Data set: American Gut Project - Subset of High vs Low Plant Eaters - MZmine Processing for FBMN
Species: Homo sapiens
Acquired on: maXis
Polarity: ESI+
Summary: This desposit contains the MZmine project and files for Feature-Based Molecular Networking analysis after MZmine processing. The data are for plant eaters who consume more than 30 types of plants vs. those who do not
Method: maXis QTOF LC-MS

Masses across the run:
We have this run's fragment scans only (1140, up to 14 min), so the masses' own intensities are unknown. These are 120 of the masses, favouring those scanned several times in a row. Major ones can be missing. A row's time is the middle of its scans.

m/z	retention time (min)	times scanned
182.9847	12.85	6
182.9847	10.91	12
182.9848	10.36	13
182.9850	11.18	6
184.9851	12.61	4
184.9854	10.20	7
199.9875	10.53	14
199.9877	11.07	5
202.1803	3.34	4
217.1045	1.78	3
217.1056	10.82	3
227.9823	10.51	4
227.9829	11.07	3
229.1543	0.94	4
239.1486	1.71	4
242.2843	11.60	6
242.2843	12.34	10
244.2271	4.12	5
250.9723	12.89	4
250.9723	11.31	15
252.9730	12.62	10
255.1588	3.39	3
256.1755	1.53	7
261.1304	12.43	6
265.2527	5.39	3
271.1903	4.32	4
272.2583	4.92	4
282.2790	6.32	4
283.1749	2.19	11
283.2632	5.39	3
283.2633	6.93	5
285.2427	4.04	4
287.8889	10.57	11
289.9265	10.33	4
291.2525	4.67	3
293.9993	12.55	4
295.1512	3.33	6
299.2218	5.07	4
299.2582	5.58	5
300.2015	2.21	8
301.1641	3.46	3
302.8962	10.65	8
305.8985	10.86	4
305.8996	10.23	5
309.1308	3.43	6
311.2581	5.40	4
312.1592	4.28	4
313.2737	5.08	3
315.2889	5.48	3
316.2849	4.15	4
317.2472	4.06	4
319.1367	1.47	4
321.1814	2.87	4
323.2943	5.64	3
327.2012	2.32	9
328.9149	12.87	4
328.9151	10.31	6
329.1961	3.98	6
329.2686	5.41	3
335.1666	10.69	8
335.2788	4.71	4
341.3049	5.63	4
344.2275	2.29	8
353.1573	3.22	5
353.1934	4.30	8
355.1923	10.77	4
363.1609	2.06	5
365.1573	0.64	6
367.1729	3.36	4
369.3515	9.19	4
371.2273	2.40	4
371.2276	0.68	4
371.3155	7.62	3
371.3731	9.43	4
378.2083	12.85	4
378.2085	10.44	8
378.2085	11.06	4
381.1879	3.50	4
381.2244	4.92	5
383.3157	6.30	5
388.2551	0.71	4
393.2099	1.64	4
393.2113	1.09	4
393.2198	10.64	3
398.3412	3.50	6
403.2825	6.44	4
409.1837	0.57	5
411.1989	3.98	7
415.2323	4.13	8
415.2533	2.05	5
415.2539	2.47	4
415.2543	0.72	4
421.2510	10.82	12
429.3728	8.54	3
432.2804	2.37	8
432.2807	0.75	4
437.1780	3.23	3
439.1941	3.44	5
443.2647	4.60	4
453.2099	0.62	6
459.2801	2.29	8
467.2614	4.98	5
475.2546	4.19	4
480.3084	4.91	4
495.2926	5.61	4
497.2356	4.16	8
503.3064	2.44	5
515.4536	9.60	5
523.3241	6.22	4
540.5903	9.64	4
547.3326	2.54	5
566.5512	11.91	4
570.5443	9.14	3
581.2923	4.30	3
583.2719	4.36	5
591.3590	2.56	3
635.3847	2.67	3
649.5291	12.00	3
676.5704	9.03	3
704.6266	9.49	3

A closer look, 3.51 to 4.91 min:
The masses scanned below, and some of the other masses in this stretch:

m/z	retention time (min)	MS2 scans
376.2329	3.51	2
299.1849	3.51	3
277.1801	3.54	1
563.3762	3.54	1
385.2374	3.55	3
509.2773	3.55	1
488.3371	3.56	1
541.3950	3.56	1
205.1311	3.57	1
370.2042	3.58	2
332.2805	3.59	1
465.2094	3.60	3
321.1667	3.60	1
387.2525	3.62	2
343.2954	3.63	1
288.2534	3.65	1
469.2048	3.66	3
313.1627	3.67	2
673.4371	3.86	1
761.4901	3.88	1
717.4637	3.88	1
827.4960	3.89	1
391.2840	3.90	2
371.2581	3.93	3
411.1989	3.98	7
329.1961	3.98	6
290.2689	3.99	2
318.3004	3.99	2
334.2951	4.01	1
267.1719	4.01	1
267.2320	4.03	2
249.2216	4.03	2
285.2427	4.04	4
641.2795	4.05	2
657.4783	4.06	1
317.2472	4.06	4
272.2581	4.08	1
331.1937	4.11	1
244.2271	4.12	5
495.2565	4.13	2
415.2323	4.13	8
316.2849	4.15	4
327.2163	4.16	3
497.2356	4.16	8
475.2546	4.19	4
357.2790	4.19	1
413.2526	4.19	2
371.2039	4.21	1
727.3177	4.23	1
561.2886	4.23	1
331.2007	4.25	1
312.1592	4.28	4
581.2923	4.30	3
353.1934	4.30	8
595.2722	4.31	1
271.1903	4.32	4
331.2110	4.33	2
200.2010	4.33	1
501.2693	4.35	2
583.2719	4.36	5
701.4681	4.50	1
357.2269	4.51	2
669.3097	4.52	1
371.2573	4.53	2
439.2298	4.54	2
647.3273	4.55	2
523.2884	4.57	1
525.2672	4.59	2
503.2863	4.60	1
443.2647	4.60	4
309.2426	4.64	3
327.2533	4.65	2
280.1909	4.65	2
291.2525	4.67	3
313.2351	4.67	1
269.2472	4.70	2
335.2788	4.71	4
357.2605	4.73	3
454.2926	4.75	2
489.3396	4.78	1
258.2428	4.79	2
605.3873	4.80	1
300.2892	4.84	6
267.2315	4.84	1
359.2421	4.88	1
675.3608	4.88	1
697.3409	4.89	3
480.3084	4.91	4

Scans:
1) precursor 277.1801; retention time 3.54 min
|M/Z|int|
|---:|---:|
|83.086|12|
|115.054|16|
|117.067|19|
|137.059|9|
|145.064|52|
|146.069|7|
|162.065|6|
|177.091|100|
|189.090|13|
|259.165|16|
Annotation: Likely 6-Gingerol, CCCCCC(O)CC(=O)CCc1ccc(O)c(OC)c1 (C17H26O4, [M+H-H2O]+). Estimated probability 0.73.
Peaks:
- m/z 83.086 C6H11+ loss of C11H14O3
- m/z 115.054 C9H7+ loss of C8H18O3
- m/z 137.059 C8H9O2+ loss of C9H16O
- m/z 145.064 C10H9O+ loss of C7H16O2
- m/z 177.091 C11H13O2+ loss of C6H12O
- m/z 189.090 C12H13O2+ loss of C5H12O
Candidates for C17H26O4 [M+H-H2O]+, with the chance of each:
- 6-Gingerol, CCCCCC(O)CC(=O)CCc1ccc(O)c(OC)c1, p=0.73
- not listed, p=0.27

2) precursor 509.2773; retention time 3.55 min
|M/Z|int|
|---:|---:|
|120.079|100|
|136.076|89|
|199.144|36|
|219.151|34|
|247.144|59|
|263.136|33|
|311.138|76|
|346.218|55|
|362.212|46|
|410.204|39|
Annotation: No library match. No confident formula. Low-mass fragments fit 136.076 C8H10NO+.

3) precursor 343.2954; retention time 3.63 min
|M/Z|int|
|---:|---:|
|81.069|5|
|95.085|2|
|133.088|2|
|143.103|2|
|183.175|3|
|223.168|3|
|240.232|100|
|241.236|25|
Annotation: Composition C19H39N2O3+; not identified further. Estimated probability 0.98. Likely class: Carboxylic acids and derivatives. A better scan would help confirm this.
Peaks:
- m/z 81.069 C6H9+
- m/z 240.232 C15H30NO+ loss of C4H9NO2

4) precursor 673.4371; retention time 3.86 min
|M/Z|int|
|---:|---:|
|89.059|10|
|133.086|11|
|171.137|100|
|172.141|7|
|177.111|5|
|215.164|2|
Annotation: Tentatively CCCCCCCC(=O)OCCOCCOCCOCCOCCOCCOCCOCCOCCOCCOCCOCCO (C32H64O14, [M+H]+). Estimated probability 0.69.
Peaks:
- m/z 89.059 C4H9O2+
- m/z 133.086 C6H13O3+
- m/z 171.137 C10H19O2+
- m/z 177.111 C8H17O4+
Candidates for C32H64O14 [M+H]+, with the chance of each:
- CCCCCCCC(=O)OCCOCCOCCOCCOCCOCCOCCOCCOCCOCCOCCOCCO, p=0.69
- CCCCC(CC)C(=O)OCCOCCOCCOCCOCCOCCOCCOCCOCCOCCOCCOCCO, p=0.08
- not listed, p=0.23

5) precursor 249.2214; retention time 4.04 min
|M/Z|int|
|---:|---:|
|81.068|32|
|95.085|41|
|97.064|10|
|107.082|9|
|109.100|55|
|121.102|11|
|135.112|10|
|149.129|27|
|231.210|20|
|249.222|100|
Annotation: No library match. No confident formula. Mass differences fit H2O to 231.210. Low-mass fragments fit 109.100 C8H13+, 95.085 C7H11+.

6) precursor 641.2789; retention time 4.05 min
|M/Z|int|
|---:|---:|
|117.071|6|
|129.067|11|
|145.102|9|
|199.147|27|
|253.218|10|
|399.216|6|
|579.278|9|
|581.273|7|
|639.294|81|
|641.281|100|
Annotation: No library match. No confident formula.

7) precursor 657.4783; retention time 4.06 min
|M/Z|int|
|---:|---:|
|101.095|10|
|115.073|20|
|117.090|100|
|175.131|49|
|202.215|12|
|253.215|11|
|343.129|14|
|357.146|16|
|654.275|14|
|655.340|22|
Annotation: Best ion formula, uncertain: C33H69O12+. A better scan would help confirm this.

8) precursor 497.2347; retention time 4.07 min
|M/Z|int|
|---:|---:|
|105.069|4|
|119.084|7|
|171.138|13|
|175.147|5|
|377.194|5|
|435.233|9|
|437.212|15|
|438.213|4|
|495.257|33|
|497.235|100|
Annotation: Best ion formula, uncertain: C23H38NaO10+. Another ion of the same compound would help confirm this. Estimated probability 0.67.
Peaks:
- m/z 105.069 C8H9+
- m/z 119.084 C9H11+
- m/z 171.138 C10H19O2+
- m/z 175.147 C13H19+
- m/z 377.194 C21H29O6+
- m/z 435.233 C22H36NaO7+ loss of CH2O3
- m/z 437.212 C21H34NaO8+ loss of C2H4O2
- m/z 497.235 precursor

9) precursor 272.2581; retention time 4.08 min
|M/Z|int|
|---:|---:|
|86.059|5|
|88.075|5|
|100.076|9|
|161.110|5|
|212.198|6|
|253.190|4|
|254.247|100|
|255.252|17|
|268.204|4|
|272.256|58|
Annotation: C16H34NO2+; most likely C16H33NO2 as [M+H]+. No structure assigned. A better scan would help confirm this. Estimated probability 0.86.
Peaks:
- m/z 86.059 C4H8NO+ loss of C12H26O
- m/z 88.075 C4H10NO+ loss of C12H24O
- m/z 100.076 C5H10NO+ loss of C11H24O
- m/z 254.247 C16H32NO+ loss of H2O
- m/z 272.256 precursor

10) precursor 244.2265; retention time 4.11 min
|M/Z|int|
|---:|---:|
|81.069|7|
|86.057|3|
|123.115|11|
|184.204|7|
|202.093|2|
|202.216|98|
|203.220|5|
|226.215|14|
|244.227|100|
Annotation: C14H30NO2+; most likely C14H29NO2 as [M+H]+. No structure assigned. A better scan would help confirm this. Estimated probability 0.88.
Peaks:
- m/z 81.069 C6H9+
- m/z 123.115 C9H15+
- m/z 202.216 C12H28NO+ loss of C2H2O
- m/z 226.215 C14H28NO+ loss of H2O
- m/z 244.227 precursor

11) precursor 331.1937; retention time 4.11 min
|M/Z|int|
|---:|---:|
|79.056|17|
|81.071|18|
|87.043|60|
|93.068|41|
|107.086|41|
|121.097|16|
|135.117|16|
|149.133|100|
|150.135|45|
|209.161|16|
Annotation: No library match. No confident formula. Low-mass fragments fit 107.086 C8H11+, 87.043 C4H7O2+.

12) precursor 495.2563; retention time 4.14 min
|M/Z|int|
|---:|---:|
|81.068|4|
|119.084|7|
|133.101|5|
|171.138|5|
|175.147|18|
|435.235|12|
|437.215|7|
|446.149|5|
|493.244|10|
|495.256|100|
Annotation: Best ion formula, uncertain: C24H40NaO9+. A better scan would help confirm this. Estimated probability 0.77.
Peaks:
- m/z 119.084 C9H11+
- m/z 133.101 C10H13+
- m/z 171.138 C10H19O2+
- m/z 175.147 C13H19+
- m/z 495.256 precursor

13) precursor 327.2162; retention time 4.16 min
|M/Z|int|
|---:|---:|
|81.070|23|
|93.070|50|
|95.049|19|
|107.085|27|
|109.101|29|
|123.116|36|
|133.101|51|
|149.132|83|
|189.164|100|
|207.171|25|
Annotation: Best ion formula, uncertain: C18H31O5+. A better scan would help confirm this. Estimated probability 0.79.
Peaks:
- m/z 81.070 C6H9+
- m/z 95.049 C6H7O+
- m/z 107.085 C8H11+
- m/z 109.101 C8H13+
- m/z 123.116 C9H15+
- m/z 133.101 C10H13+ loss of C8H18O5
- m/z 149.132 C11H17+ loss of C7H14O5

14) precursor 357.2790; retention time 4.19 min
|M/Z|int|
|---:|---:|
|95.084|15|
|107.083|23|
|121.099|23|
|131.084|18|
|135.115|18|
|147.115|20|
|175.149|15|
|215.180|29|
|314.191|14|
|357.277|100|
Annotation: Composition C24H37O2+; not identified further.

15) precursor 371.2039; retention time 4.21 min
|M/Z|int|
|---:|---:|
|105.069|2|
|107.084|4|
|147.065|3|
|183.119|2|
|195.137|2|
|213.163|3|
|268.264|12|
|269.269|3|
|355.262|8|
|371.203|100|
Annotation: Best ion formula, uncertain: C17H32NaO7+. Another ion of the same compound would help confirm this.

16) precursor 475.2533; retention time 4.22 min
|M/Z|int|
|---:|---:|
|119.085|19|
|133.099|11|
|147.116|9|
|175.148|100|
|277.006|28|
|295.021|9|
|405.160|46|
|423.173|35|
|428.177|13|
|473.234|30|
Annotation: Best ion formula, uncertain: C23H39O10+. Another ion of the same compound would help confirm this.

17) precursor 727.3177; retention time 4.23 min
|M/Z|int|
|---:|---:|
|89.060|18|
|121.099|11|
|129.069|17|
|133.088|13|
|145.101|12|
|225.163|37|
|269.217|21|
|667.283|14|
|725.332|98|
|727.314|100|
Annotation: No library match. No confident formula. Low-mass fragments fit 145.101 C11H13+, 129.069 C10H9+, 89.060 C4H9O2+.

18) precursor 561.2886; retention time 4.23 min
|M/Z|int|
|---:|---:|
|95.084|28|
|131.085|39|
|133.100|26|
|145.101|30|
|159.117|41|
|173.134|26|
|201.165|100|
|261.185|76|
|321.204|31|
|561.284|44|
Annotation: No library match. No confident formula. Low-mass fragments fit 145.101 C11H13+, 133.100 C10H13+, 131.085 C10H11+.

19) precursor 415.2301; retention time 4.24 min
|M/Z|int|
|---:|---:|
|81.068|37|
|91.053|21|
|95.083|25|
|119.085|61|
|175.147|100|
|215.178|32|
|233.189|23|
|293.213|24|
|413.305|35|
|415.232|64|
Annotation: Best ion formula, uncertain: C21H35O8+. A better scan would help confirm this. Estimated probability 0.70.
Peaks:
- m/z 91.053 C7H7+
- m/z 119.085 C9H11+
- m/z 175.147 C13H19+
- m/z 215.178 C16H23+
- m/z 233.189 C16H25O+ loss of C5H10O7
- m/z 415.232 precursor

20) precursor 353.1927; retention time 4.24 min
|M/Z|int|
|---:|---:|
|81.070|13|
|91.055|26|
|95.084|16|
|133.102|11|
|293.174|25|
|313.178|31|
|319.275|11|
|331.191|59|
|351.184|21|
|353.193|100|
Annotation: Best ion formula, uncertain: C17H30NaO6+. A better scan would help confirm this.

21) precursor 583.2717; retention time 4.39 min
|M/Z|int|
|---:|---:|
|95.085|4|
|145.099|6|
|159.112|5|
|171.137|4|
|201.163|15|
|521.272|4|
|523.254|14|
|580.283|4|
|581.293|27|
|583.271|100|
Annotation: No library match. No confident formula. Low-mass fragments fit 159.112 C7H15N2O2+, 95.085 C7H11+.

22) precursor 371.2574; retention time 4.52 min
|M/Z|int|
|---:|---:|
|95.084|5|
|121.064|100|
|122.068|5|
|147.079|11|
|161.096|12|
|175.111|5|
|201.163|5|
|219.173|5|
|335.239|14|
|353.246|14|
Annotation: Tentatively 3-Oxochola-1,4-dien-24-oic Acid, CC(CCC(=O)O)C1CCC2C3CCC4=CC(=O)C=CC4(C)C3CCC12C (C24H34O3, [M+H]+). Estimated probability 0.61. Likely class: Steroids and steroid derivatives.
Peaks:
- m/z 121.064 C8H9O+
- m/z 161.096 C11H13O+
- m/z 175.111 C12H15O+ loss of C12H20O2
- m/z 201.163 C15H21+ loss of C9H14O3
- m/z 219.173 C15H23O+ loss of C9H12O2
- m/z 353.246 C24H33O2+ loss of H2O
Candidates for C24H34O3 [M+H]+, with the chance of each:
- 3-Oxochola-1,4-dien-24-oic Acid, CC(CCC(=O)O)C1CCC2C3CCC4=CC(=O)C=CC4(C)C3CCC12C, p=0.61
- not listed, p=0.39

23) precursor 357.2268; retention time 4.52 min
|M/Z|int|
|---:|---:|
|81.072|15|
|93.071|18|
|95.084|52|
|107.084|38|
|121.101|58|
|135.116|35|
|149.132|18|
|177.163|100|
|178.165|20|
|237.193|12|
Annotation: Best ion formula, uncertain: C19H33O6+. The call may need more than this one scan. Estimated probability 0.60.
Peaks:
- m/z 107.084 C8H11+
- m/z 121.101 C9H13+
- m/z 135.116 C10H15+
- m/z 149.132 C11H17+
- m/z 177.163 C13H21+ loss of C6H12O6

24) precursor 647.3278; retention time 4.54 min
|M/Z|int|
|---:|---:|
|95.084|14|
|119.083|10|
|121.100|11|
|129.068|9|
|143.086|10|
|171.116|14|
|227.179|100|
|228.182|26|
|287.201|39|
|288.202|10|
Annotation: Best ion formula, uncertain: C31H51O14+. Another ion of the same compound would help confirm this. Estimated probability 0.70.
Peaks:
- m/z 95.084 C7H11+
- m/z 121.100 C9H13+
- m/z 129.068 C10H9+
- m/z 143.086 C11H11+
- m/z 171.116 C13H15+
- m/z 227.179 C17H23+
- m/z 287.201 C19H27O2+

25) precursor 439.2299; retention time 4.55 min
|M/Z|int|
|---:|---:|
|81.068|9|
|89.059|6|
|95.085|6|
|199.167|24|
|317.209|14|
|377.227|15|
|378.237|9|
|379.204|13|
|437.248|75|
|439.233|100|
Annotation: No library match. No confident formula. Low-mass fragments fit 95.085 C7H11+, 89.059 C4H9O2+.

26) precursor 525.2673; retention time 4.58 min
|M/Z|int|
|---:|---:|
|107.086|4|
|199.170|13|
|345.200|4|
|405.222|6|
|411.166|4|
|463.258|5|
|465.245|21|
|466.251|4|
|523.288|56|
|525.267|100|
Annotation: Best ion formula, uncertain: C25H42NaO10+. Another ion of the same compound would help confirm this.

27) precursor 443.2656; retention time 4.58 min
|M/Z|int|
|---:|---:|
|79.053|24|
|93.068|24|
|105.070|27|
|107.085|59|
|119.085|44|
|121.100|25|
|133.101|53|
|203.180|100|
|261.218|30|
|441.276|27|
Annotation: Best ion formula, uncertain: C23H39O8+. Estimated probability 0.56.
Peaks:
- m/z 79.053 C6H7+
- m/z 105.070 C8H9+
- m/z 107.085 C8H11+
- m/z 119.085 C9H11+
- m/z 121.100 C9H13+
- m/z 133.101 C10H13+
Candidates for C23H38O8 [M+H]+, with the chance of each:
- Cochliobolin E, CC(=O)OCC1C2C(COC3OC(CO)C(O)C(O)C3O)=C(C)C1(C)CCC2C(C)C, p=0.11
- not listed, p=0.89

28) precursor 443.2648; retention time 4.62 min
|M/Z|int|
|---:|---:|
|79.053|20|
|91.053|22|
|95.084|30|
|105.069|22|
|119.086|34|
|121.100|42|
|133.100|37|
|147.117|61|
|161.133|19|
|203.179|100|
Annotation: Best ion formula, uncertain: C23H39O8+. Estimated probability 0.56.
Peaks:
- m/z 79.053 C6H7+
- m/z 91.053 C7H7+
- m/z 95.084 C7H11+
- m/z 105.069 C8H9+
- m/z 119.086 C9H11+
- m/z 121.100 C9H13+
- m/z 133.100 C10H13+
- m/z 203.179 C15H23+
Candidates for C23H38O8 [M+H]+, with the chance of each:
- Cochliobolin E, CC(=O)OCC1C2C(COC3OC(CO)C(O)C(O)C3O)=C(C)C1(C)CCC2C(C)C, p=0.11
- not listed, p=0.89

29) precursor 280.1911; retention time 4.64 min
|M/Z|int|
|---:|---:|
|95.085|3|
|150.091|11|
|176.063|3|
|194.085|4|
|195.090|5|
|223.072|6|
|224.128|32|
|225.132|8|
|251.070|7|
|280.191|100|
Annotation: C16H26NO3+; most likely C16H25NO3 as [M+H]+. No structure assigned. Estimated probability 0.81.
Peaks:
- m/z 95.085 C7H11+ loss of C9H15NO3
- m/z 150.091 C9H12NO+ loss of C7H14O2
- m/z 224.128 C12H18NO3+ loss of C4H8
- m/z 280.191 precursor

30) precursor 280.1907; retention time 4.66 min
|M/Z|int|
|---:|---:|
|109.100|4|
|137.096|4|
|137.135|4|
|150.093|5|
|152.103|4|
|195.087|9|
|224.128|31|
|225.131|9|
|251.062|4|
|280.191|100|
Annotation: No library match. No confident formula. Low-mass fragments fit 137.096 C9H13O+, 109.100 C8H13+.

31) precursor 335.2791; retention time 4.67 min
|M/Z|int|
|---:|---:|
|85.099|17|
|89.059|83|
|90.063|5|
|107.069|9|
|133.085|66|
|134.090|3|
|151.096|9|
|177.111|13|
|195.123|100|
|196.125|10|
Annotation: [M+H]+ of C18H38O5; a weak lead is 2-[2-[2-(2-decoxyethoxy)ethoxy]ethoxy]ethanol, CCCCCCCCCCOCCOCCOCCOCCO or something close to it. Estimated probability 0.56.
Peaks:
- m/z 107.069 C4H11O3+
- m/z 151.096 C6H15O4+ loss of C12H24O
- m/z 195.123 C8H19O5+ loss of C10H20

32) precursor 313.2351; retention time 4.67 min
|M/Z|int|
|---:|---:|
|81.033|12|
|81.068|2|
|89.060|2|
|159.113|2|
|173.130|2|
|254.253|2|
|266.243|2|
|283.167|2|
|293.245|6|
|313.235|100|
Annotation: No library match. No confident formula. Low-mass fragments fit 89.060 C4H9O2+.

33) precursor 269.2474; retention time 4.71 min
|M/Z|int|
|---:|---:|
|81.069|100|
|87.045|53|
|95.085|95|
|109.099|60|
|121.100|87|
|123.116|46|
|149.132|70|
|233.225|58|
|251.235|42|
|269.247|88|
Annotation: Composition C17H33O2+; not identified further. A better scan would help confirm this.

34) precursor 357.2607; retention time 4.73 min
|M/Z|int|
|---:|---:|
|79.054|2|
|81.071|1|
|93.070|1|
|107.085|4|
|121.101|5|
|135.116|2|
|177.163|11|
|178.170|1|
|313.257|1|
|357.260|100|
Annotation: Comes out with scan 31, and the two masses fit one molecule, C18H38O5, as [M+H]+ there and [M+Na]+ here. [M+Na]+ of C18H38O5; a weak lead is 2-[2-[2-(2-decoxyethoxy)ethoxy]ethoxy]ethanol, CCCCCCCCCCOCCOCCOCCOCCO or something close to it. Another ion of the same compound would help confirm this. Estimated probability 0.51.
Peaks:
- m/z 79.054 C6H7+
- m/z 107.085 C8H11+
- m/z 121.101 C9H13+
- m/z 135.116 C10H15+
- m/z 177.163 C13H21+
- m/z 357.260 precursor

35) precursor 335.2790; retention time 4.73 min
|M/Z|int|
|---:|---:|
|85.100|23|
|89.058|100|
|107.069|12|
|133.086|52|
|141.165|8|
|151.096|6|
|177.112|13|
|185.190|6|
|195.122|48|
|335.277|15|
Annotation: [M+H]+ of C18H38O5; a weak lead is 2-[2-[2-(2-decoxyethoxy)ethoxy]ethoxy]ethanol, CCCCCCCCCCOCCOCCOCCOCCO or something close to it. Estimated probability 0.54. Likely class: Organooxygen compounds.
Peaks:
- m/z 85.100 C6H13+
- m/z 107.069 C4H11O3+
- m/z 151.096 C6H15O4+ loss of C12H24O
- m/z 185.190 C12H25O+ loss of C6H14O4
- m/z 195.122 C8H19O5+ loss of C10H20
- m/z 335.277 precursor

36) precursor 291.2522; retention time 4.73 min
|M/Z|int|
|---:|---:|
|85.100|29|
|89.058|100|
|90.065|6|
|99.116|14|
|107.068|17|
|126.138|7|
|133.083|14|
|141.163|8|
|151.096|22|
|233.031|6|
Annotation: C16H35O4+; most likely C16H34O4 as [M+H]+. No structure assigned. A better scan would help confirm this. Estimated probability 0.86.
Peaks:
- m/z 85.100 C6H13+
- m/z 99.116 C7H15+ loss of C9H20O4
- m/z 141.163 C10H21+ loss of C6H14O4
- m/z 151.096 C6H15O4+ loss of C10H20
Candidates for C16H34O4 [M+H]+, with the chance of each:
- 2-[2-(2-decoxyethoxy)ethoxy]ethanol, CCCCCCCCCCOCCOCCOCCO, p=0.33
- not listed, p=0.67

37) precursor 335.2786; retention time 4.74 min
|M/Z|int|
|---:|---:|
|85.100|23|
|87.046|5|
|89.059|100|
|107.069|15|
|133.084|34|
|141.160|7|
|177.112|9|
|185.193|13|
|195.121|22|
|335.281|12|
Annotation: C18H39O5+; most likely C18H38O5 as [M+H]+. No structure assigned. A better scan would help confirm this. Estimated probability 0.78.
Peaks:
- m/z 85.100 C6H13+
- m/z 107.069 C4H11O3+
- m/z 195.121 C8H19O5+ loss of C10H20
- m/z 335.281 precursor
Candidates for C18H38O5 [M+H]+, with the chance of each:
- 2-[2-[2-(2-decoxyethoxy)ethoxy]ethoxy]ethanol, CCCCCCCCCCOCCOCCOCCOCCO, p=0.29
- 2-[2-[2-[2-(3-methylnonoxy)ethoxy]ethoxy]ethoxy]ethanol, CCCCCCC(C)CCOCCOCCOCCOCCO, p=0.05
- 2-[2-[2-[2-(6-methylnonoxy)ethoxy]ethoxy]ethoxy]ethanol, CCCC(C)CCCCCOCCOCCOCCOCCO, p=0.04
- 2-[2-[2-[2-(4-methylnonoxy)ethoxy]ethoxy]ethoxy]ethanol, CCCCCC(C)CCCOCCOCCOCCOCCO, p=0.03
- 2-[2-[2-[2-(2-methylnonoxy)ethoxy]ethoxy]ethoxy]ethanol, CCCCCCCC(C)COCCOCCOCCOCCO, p=0.03
- not listed, p=0.56

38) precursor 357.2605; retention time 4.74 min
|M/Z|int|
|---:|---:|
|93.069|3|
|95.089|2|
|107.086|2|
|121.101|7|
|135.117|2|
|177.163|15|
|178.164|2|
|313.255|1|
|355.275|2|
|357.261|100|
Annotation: Appears at about the same time as scan 31, and the two masses fit one molecule, C18H38O5, as [M+H]+ there and [M+Na]+ here. [M+Na]+ of C18H38O5; a weak lead is 2-[2-[2-(2-decoxyethoxy)ethoxy]ethoxy]ethanol, CCCCCCCCCCOCCOCCOCCOCCO or something close to it. Estimated probability 0.51. Likely class: Organooxygen compounds. Another ion of the same compound would help confirm this.
Peaks:
- m/z 93.069 C7H9+
- m/z 121.101 C9H13+
- m/z 135.117 C10H15+
- m/z 177.163 C13H21+
- m/z 357.261 precursor

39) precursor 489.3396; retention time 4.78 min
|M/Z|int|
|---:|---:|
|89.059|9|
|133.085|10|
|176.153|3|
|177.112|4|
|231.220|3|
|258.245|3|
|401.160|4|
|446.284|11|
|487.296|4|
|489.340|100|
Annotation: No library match. No confident formula. Low-mass fragments fit 133.085 C6H13O3+, 89.059 C4H9O2+.

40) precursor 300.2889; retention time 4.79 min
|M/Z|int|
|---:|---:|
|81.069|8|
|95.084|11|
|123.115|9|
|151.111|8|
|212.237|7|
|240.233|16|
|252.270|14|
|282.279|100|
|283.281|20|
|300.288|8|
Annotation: C18H38NO2+; most likely C18H37NO2 as [M+H]+. No structure assigned. Estimated probability 0.82.
Peaks:
- m/z 81.069 C6H9+
- m/z 95.084 C7H11+
- m/z 123.115 C9H15+
- m/z 151.111 C10H15O+
- m/z 212.237 C14H30N+ loss of C4H8O2
- m/z 282.279 C18H36NO+ loss of H2O
- m/z 300.288 precursor

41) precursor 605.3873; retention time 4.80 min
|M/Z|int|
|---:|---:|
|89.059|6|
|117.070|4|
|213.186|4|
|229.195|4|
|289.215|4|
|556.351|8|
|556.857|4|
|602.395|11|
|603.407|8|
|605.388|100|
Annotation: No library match. No confident formula. Low-mass fragments fit 117.070 C9H9+, 89.059 C4H9O2+.

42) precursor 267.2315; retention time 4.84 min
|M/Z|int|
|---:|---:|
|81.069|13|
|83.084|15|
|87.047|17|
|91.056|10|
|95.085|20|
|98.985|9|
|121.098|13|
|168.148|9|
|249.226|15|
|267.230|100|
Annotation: Composition C17H31O2+; not identified further.

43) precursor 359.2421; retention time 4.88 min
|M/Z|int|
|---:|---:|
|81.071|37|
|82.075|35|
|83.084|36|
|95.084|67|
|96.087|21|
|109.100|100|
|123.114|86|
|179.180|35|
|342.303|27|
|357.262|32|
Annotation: Composition C19H35O6+; not identified further. A better scan would help confirm this. Much of the strong signal is not assigned to this ion.

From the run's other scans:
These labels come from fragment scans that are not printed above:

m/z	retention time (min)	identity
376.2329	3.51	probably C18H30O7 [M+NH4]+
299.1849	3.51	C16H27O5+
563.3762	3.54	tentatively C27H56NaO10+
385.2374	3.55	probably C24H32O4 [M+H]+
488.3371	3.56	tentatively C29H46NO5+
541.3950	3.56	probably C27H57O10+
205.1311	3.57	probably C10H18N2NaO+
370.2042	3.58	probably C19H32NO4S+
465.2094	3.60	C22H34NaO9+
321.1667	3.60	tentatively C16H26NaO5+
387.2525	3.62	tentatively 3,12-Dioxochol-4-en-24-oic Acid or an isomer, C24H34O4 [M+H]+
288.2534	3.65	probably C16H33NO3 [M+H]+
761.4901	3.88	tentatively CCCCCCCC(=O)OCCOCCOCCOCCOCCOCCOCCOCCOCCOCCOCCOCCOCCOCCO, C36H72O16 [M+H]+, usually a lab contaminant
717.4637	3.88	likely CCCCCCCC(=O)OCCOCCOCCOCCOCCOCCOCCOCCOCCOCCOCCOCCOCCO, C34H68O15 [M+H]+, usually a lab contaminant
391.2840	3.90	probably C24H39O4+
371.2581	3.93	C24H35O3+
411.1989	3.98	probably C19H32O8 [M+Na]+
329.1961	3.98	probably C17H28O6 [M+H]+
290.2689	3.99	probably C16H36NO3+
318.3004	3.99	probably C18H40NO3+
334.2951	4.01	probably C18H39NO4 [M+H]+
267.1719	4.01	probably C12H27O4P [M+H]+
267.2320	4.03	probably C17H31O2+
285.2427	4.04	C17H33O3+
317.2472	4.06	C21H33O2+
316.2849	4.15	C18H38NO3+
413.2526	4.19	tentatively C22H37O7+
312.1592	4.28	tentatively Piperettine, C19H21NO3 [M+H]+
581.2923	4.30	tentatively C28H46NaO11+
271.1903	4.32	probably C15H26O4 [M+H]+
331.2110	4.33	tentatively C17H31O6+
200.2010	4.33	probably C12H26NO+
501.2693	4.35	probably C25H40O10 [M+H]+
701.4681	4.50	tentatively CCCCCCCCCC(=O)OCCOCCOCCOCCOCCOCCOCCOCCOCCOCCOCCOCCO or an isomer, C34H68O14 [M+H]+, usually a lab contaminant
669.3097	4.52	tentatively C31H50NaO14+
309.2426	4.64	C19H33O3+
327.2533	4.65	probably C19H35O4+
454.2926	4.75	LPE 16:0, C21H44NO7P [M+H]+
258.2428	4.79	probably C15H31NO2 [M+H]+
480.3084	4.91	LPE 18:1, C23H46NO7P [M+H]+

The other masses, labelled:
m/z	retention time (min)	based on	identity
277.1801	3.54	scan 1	likely 6-Gingerol, C17H26O4 [M+H-H2O]+
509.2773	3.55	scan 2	unlabelled
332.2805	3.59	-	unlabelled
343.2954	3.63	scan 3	probably C19H39N2O3+
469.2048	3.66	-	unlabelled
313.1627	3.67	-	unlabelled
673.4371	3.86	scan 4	tentatively CCCCCCCC(=O)OCCOCCOCCOCCOCCOCCOCCOCCOCCOCCOCCOCCO, C32H64O14 [M+H]+, usually a lab contaminant
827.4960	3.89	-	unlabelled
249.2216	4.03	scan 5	unlabelled
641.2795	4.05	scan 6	unlabelled
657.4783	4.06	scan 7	tentatively C33H69O12+
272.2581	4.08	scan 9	probably C16H33NO2 [M+H]+
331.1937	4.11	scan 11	unlabelled
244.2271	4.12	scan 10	probably C14H29NO2 [M+H]+
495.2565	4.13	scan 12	tentatively C24H40NaO9+
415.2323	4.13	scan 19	tentatively C21H35O8+
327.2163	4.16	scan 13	tentatively C18H31O5+
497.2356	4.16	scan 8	tentatively C23H38NaO10+
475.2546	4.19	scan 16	tentatively C23H39O10+
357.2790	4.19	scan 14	probably C24H37O2+
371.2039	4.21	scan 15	tentatively C17H32NaO7+
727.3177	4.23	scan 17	unlabelled
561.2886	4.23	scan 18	unlabelled
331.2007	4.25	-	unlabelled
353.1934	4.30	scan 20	tentatively C17H30NaO6+
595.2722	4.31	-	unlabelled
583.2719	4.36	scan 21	unlabelled
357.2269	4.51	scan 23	tentatively C19H33O6+
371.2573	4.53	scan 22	tentatively 3-Oxochola-1,4-dien-24-oic Acid, C24H34O3 [M+H]+
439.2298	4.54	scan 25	unlabelled
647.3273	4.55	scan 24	tentatively C31H51O14+
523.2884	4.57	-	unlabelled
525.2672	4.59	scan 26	tentatively C25H42NaO10+
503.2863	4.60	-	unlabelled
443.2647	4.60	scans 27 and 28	tentatively C23H39O8+
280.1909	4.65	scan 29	probably C16H25NO3 [M+H]+
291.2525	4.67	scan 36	probably C16H34O4 [M+H]+
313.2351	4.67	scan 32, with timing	probably [M+Na]+ of the molecule that gives 291.2525 (C16H34O4)
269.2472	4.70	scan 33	probably C17H33O2+
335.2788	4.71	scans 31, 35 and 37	tentatively 2-[2-[2-(2-decoxyethoxy)ethoxy]ethoxy]ethanol or an isomer, C18H38O5 [M+H]+, usually a lab contaminant
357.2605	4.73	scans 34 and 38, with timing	probably [M+Na]+ of the molecule that gives 335.2788 (C18H38O5), usually a lab contaminant
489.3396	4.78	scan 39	unlabelled
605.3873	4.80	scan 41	unlabelled
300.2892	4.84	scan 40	probably C18H37NO2 [M+H]+
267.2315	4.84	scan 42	probably C17H31O2+
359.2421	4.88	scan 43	probably C19H35O6+ (the spectrum may be mixed)
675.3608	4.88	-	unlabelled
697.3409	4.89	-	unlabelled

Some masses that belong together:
- At 4.67 min, 2 masses probably come from one molecule, C16H34O4: 291.2525 [M+H]+ and 313.2351 [M+Na]+.
- At 4.71 min, 2 masses probably come from one molecule, tentatively 2-[2-[2-(2-decoxyethoxy)ethoxy]ethoxy]ethanol or an isomer (C18H38O5), usually a lab contaminant: 335.2788 [M+H]+ and 357.2605 [M+Na]+.